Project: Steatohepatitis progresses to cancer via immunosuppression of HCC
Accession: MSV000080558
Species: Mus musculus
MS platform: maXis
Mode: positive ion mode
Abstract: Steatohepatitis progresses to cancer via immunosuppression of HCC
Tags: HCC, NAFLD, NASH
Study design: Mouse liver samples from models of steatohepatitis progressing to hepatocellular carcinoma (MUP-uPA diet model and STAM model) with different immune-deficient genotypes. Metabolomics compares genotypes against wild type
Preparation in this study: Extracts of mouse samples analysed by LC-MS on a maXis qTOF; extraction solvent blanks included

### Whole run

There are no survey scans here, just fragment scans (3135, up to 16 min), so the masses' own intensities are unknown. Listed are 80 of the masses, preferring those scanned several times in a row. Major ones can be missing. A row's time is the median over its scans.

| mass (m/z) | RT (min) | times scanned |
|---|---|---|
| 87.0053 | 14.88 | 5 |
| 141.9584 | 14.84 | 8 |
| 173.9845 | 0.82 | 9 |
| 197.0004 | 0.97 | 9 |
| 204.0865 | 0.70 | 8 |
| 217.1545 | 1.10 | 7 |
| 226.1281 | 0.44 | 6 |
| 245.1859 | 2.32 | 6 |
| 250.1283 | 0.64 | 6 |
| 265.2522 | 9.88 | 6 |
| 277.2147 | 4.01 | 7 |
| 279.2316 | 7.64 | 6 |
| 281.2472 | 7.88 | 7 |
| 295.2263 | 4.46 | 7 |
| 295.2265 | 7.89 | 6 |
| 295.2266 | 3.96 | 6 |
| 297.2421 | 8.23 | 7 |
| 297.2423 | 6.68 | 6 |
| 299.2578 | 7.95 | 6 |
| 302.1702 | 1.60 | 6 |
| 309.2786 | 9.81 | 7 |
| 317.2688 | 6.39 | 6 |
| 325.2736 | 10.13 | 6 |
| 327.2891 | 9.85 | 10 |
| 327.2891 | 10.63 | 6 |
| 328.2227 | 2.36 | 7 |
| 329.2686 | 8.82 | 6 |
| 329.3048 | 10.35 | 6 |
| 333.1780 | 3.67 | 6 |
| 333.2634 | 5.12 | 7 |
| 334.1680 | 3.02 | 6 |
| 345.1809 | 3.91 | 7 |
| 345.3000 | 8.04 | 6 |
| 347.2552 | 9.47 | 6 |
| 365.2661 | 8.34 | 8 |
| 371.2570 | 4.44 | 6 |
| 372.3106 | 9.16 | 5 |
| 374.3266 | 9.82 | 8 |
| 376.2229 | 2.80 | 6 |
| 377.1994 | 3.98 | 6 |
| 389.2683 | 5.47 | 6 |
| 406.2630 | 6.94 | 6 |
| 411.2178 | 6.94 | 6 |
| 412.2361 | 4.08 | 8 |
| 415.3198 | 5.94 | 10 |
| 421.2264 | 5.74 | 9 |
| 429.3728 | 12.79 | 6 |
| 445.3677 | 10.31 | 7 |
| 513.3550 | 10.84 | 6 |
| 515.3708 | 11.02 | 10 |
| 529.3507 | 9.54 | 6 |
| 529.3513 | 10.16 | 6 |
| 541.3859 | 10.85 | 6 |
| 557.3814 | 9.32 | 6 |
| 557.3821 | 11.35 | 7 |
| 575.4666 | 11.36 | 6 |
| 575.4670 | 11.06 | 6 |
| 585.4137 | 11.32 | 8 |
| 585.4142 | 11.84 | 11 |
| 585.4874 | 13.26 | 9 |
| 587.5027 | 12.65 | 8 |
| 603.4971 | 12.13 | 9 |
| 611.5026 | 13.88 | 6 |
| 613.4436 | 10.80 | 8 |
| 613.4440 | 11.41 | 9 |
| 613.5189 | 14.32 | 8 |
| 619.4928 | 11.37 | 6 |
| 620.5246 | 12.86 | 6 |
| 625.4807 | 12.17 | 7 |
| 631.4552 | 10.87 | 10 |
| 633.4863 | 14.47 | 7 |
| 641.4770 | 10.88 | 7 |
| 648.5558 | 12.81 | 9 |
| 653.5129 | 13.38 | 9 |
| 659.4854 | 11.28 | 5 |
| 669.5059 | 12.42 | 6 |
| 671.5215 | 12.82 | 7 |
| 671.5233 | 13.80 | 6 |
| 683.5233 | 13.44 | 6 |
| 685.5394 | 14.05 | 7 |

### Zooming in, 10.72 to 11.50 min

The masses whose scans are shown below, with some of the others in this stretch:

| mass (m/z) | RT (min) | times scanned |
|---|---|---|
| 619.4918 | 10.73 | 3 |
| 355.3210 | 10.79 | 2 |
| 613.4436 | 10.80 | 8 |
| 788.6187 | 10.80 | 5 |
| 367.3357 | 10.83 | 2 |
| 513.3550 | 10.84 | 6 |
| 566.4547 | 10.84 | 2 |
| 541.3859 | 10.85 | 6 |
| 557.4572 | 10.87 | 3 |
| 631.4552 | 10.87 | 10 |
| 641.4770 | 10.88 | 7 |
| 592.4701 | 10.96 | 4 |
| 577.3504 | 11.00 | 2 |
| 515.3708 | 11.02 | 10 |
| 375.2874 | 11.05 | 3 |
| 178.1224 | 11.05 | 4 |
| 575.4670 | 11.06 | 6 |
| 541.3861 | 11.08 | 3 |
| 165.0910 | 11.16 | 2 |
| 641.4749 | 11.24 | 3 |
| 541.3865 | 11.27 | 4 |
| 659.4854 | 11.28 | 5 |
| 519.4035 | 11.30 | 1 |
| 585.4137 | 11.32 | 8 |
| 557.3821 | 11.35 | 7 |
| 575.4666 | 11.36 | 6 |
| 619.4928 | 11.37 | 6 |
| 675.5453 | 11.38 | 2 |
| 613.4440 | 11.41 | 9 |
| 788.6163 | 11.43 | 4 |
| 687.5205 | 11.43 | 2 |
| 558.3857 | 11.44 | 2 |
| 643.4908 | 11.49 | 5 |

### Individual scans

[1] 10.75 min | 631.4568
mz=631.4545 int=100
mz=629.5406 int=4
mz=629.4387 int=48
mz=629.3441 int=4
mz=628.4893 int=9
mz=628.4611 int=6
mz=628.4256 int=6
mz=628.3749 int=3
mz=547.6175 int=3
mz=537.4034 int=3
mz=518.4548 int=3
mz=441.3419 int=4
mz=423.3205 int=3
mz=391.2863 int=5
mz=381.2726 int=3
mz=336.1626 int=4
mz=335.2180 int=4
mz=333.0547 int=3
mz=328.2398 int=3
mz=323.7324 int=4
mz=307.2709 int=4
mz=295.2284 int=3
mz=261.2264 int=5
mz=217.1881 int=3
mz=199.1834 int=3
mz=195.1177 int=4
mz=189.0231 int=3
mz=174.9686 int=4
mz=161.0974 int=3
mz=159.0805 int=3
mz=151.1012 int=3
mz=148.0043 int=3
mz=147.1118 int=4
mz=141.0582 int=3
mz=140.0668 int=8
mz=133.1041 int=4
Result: Best ion formula, uncertain: C38H63O7+.

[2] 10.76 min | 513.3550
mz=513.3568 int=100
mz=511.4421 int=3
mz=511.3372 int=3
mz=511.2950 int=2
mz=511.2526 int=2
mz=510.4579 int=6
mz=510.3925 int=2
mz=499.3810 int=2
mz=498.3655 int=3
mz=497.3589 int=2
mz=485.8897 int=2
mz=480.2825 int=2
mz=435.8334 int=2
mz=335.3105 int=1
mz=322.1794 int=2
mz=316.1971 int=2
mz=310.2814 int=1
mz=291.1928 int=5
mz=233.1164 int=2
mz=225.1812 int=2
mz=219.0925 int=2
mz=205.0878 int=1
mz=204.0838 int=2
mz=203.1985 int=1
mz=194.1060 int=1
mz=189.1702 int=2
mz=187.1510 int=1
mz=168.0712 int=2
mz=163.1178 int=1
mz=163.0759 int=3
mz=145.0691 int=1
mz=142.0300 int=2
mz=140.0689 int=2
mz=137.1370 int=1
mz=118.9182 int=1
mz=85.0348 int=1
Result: Best ion formula, uncertain: C30H50NaO5+.

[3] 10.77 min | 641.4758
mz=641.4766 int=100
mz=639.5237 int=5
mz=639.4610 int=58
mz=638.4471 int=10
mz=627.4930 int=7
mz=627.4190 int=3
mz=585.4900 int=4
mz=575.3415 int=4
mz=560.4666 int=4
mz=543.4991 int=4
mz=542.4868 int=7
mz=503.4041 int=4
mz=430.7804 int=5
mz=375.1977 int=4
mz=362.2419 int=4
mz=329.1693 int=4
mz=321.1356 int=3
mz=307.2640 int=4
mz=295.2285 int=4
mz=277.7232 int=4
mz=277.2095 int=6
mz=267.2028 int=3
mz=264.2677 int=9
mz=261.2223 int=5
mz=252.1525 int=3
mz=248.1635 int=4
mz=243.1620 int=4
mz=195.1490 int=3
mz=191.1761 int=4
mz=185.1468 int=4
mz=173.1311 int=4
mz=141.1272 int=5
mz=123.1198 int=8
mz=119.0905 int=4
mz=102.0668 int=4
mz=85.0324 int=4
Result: Best ion formula, uncertain: C38H66NaO6+. Another ion of the same compound would help confirm this.

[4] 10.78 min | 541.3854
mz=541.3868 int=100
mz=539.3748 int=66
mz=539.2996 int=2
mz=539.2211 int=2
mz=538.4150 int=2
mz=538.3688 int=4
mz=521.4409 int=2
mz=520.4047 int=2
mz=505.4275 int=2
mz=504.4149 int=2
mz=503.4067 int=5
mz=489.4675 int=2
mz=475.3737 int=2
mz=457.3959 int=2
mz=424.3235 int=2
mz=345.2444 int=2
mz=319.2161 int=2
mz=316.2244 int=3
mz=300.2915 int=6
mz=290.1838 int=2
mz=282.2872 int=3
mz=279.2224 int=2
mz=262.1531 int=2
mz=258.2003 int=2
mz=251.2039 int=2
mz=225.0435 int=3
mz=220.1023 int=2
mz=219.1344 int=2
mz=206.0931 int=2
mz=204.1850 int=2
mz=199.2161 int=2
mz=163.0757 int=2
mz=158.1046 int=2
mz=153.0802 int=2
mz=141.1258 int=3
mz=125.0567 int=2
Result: Best ion formula, uncertain: C34H53O5+. This scan alone may not settle the call.

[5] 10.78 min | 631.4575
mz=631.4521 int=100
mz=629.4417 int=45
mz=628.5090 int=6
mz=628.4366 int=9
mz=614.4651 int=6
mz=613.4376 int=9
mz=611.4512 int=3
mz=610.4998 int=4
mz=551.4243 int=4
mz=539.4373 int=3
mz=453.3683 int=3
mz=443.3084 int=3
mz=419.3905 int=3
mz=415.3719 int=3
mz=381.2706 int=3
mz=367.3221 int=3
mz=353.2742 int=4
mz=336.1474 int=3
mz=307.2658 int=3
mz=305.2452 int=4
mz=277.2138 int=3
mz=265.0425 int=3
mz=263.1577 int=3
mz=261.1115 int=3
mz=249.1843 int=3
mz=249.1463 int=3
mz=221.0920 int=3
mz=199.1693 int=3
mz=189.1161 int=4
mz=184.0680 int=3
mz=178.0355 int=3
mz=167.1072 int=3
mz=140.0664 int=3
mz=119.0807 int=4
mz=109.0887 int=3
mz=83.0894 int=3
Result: Small ions: 119.0807 C4H11N2O2+.

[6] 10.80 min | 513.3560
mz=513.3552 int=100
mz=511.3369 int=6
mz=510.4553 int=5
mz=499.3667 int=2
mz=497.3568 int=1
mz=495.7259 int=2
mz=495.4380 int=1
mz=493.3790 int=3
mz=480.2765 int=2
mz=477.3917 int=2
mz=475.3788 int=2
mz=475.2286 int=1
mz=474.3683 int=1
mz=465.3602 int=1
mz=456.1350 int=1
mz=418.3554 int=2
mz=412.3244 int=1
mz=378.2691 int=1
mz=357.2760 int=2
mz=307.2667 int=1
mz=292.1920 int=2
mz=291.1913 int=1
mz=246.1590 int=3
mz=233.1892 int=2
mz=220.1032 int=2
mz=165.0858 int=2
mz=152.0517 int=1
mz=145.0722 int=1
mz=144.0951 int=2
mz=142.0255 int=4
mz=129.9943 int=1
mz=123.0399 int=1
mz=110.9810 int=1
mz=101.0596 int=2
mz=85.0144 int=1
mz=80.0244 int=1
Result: Best ion formula, uncertain: C30H50NaO5+. This scan alone may not settle the call.

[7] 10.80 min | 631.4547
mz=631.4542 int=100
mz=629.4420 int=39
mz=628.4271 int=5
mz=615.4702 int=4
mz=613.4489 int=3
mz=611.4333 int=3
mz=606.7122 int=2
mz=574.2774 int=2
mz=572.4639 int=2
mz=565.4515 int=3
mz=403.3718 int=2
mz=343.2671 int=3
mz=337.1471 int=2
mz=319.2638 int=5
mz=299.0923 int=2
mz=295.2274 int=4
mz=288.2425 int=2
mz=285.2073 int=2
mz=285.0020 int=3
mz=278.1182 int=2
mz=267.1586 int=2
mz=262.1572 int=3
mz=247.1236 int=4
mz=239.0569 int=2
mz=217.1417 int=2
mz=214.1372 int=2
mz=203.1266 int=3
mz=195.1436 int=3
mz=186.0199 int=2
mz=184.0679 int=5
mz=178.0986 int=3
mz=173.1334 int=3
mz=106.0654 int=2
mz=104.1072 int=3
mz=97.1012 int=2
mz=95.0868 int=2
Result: Best ion formula, uncertain: C38H63O7+. This scan alone may not settle the call.

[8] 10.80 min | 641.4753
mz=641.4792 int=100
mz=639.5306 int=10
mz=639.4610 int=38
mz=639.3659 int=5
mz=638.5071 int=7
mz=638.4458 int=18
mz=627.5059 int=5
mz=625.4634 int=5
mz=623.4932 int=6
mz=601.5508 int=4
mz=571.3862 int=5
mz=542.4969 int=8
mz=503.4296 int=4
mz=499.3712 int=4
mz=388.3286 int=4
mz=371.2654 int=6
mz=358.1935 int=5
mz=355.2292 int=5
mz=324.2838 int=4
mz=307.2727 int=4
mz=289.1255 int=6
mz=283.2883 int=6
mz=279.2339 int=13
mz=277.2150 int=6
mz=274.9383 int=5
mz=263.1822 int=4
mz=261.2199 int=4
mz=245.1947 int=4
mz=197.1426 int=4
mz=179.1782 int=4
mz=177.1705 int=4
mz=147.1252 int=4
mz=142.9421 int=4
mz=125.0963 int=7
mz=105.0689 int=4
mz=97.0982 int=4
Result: Ion formula C38H66NaO6+; adduct and structure open. Another ion of the same compound would help confirm this.

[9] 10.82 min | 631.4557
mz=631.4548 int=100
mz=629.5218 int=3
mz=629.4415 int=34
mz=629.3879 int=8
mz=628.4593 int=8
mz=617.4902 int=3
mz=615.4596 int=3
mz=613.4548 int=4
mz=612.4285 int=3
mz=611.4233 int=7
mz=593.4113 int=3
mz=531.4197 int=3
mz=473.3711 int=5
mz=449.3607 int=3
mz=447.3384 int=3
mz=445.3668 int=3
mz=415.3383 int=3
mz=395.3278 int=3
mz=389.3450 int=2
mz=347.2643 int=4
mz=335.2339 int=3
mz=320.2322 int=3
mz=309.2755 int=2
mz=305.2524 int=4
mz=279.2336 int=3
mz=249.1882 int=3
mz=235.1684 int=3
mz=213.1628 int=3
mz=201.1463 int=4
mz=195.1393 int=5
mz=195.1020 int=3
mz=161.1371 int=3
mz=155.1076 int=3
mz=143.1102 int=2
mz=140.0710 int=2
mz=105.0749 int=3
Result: Best ion formula, uncertain: C38H63O7+. This scan alone may not settle the call.

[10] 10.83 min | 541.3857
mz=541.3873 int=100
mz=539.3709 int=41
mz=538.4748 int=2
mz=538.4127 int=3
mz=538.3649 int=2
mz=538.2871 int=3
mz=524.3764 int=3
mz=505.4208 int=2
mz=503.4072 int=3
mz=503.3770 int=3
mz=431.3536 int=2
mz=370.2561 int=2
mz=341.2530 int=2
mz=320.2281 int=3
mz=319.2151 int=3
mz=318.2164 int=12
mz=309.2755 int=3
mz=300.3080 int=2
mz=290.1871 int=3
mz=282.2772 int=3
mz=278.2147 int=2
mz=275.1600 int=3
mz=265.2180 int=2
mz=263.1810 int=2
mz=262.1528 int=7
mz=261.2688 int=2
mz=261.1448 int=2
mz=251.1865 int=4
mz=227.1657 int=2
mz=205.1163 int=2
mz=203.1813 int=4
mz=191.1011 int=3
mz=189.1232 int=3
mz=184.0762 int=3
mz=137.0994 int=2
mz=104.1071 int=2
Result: Best ion formula, uncertain: C34H53O5+. This scan alone may not settle the call.

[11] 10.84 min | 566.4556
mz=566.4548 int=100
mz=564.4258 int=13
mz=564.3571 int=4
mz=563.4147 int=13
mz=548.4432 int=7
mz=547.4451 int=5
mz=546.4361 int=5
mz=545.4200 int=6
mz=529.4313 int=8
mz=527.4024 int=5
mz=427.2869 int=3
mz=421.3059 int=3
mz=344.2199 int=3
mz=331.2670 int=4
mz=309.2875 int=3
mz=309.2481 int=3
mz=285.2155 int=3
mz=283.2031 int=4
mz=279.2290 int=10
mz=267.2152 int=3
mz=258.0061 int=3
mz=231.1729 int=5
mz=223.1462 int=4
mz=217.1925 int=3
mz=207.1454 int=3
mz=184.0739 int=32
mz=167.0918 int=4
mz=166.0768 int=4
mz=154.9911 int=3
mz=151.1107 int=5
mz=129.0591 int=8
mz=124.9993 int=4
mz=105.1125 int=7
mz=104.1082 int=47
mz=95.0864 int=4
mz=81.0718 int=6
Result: Peaks explained: 548.4432 C30H63NO5P+, 184.0739 C5H15NO4P+, 95.0864 C7H11+. Best ion formula, uncertain: C30H65NO6P+.

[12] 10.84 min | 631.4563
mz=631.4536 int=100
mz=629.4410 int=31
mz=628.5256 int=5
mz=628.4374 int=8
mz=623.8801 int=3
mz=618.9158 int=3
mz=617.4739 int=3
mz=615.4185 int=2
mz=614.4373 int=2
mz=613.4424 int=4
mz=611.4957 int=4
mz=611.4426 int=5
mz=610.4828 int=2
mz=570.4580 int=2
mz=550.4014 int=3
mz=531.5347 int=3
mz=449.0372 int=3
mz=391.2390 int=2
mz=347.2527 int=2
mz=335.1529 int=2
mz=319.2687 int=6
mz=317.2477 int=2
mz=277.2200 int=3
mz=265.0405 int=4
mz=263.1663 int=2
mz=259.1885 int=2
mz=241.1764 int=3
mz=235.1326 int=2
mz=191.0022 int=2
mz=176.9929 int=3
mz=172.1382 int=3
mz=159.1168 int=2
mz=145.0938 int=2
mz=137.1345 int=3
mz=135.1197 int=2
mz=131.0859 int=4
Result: Best ion formula, uncertain: C38H63O7+.

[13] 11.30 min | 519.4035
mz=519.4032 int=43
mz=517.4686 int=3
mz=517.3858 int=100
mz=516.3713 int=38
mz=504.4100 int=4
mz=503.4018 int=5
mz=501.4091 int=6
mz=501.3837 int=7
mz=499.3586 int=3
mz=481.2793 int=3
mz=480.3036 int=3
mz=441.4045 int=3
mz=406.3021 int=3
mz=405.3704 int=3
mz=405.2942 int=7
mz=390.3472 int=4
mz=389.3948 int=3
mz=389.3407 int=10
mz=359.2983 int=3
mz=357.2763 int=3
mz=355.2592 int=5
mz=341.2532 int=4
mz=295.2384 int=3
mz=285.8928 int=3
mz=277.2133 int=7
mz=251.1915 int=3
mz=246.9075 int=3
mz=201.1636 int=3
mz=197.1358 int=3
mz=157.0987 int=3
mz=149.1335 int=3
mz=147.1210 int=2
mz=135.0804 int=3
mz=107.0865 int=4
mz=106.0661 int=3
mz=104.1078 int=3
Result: Best ion formula, uncertain: C32H55O5+. This scan alone may not settle the call.

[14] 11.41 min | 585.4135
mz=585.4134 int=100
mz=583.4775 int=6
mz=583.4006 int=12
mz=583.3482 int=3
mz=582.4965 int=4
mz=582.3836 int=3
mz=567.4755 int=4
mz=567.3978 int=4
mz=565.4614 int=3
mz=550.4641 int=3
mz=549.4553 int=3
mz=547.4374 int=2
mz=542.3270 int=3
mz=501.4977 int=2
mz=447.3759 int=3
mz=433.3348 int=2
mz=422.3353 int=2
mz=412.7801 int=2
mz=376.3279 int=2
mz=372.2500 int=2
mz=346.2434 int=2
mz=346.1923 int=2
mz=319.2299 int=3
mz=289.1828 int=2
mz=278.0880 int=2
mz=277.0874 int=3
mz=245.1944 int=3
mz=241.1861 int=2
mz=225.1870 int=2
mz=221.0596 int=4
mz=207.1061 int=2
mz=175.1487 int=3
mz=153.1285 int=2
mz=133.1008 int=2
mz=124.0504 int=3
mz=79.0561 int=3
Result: Best ion formula, uncertain: C36H57O6+. This scan alone may not settle the call.

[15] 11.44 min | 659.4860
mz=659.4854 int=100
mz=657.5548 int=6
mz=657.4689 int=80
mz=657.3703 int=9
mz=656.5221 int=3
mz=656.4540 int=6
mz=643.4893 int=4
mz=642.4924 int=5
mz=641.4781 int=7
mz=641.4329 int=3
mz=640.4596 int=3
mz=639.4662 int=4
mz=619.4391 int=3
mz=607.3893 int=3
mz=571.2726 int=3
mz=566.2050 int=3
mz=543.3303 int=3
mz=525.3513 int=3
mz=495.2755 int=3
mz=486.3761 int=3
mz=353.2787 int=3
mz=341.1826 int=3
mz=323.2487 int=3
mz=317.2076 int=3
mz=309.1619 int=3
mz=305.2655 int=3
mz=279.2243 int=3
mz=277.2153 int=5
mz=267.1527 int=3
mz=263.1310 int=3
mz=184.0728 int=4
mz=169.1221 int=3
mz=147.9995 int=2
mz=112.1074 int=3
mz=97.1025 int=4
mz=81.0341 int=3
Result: Best ion formula, uncertain: C40H67O7+. This scan alone may not settle the call.

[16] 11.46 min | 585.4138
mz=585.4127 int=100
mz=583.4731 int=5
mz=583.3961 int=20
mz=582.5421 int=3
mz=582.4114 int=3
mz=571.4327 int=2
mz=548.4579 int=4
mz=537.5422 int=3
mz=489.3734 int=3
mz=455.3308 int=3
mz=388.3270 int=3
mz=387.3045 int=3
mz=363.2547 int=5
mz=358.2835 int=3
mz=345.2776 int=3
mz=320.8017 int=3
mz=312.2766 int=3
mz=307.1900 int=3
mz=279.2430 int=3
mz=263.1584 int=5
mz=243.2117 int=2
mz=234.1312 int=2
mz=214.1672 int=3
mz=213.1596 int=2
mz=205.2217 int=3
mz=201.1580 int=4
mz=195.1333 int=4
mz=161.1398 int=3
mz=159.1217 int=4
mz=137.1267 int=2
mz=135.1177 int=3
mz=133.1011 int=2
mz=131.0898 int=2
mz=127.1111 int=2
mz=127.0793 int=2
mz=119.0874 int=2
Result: Best ion formula, uncertain: C36H57O6+. This scan alone may not settle the call.

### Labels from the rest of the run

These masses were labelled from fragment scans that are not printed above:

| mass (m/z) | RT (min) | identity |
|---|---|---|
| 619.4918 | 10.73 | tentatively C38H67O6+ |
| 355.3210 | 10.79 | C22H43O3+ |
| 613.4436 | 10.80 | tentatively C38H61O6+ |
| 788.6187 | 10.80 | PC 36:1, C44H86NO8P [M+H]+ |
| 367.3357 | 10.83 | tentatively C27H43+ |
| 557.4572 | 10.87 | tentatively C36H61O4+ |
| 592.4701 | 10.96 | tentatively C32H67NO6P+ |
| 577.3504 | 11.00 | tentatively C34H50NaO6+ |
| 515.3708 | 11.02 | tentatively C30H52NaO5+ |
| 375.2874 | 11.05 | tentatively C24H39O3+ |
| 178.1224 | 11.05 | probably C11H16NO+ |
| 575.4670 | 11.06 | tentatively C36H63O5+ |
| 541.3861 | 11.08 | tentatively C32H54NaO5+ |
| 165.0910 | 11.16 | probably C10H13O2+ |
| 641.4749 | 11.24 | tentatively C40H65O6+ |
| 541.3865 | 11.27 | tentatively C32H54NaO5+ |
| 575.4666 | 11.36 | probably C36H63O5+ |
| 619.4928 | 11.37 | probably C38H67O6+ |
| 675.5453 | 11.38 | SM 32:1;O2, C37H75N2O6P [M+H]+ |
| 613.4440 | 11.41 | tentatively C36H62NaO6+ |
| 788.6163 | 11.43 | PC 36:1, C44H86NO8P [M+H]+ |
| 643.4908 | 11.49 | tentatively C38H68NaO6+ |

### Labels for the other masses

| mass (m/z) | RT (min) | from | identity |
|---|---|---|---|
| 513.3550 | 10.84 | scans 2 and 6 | tentatively C30H50NaO5+ |
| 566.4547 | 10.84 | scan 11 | tentatively C30H65NO6P+ |
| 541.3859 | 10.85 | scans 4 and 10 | tentatively C34H53O5+ |
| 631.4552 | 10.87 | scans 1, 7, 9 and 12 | tentatively C38H63O7+ |
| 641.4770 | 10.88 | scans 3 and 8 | tentatively C38H66NaO6+ |
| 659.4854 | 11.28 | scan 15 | tentatively C40H67O7+ |
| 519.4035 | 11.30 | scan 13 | tentatively C32H55O5+ |
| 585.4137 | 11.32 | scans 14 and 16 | tentatively C36H57O6+ |
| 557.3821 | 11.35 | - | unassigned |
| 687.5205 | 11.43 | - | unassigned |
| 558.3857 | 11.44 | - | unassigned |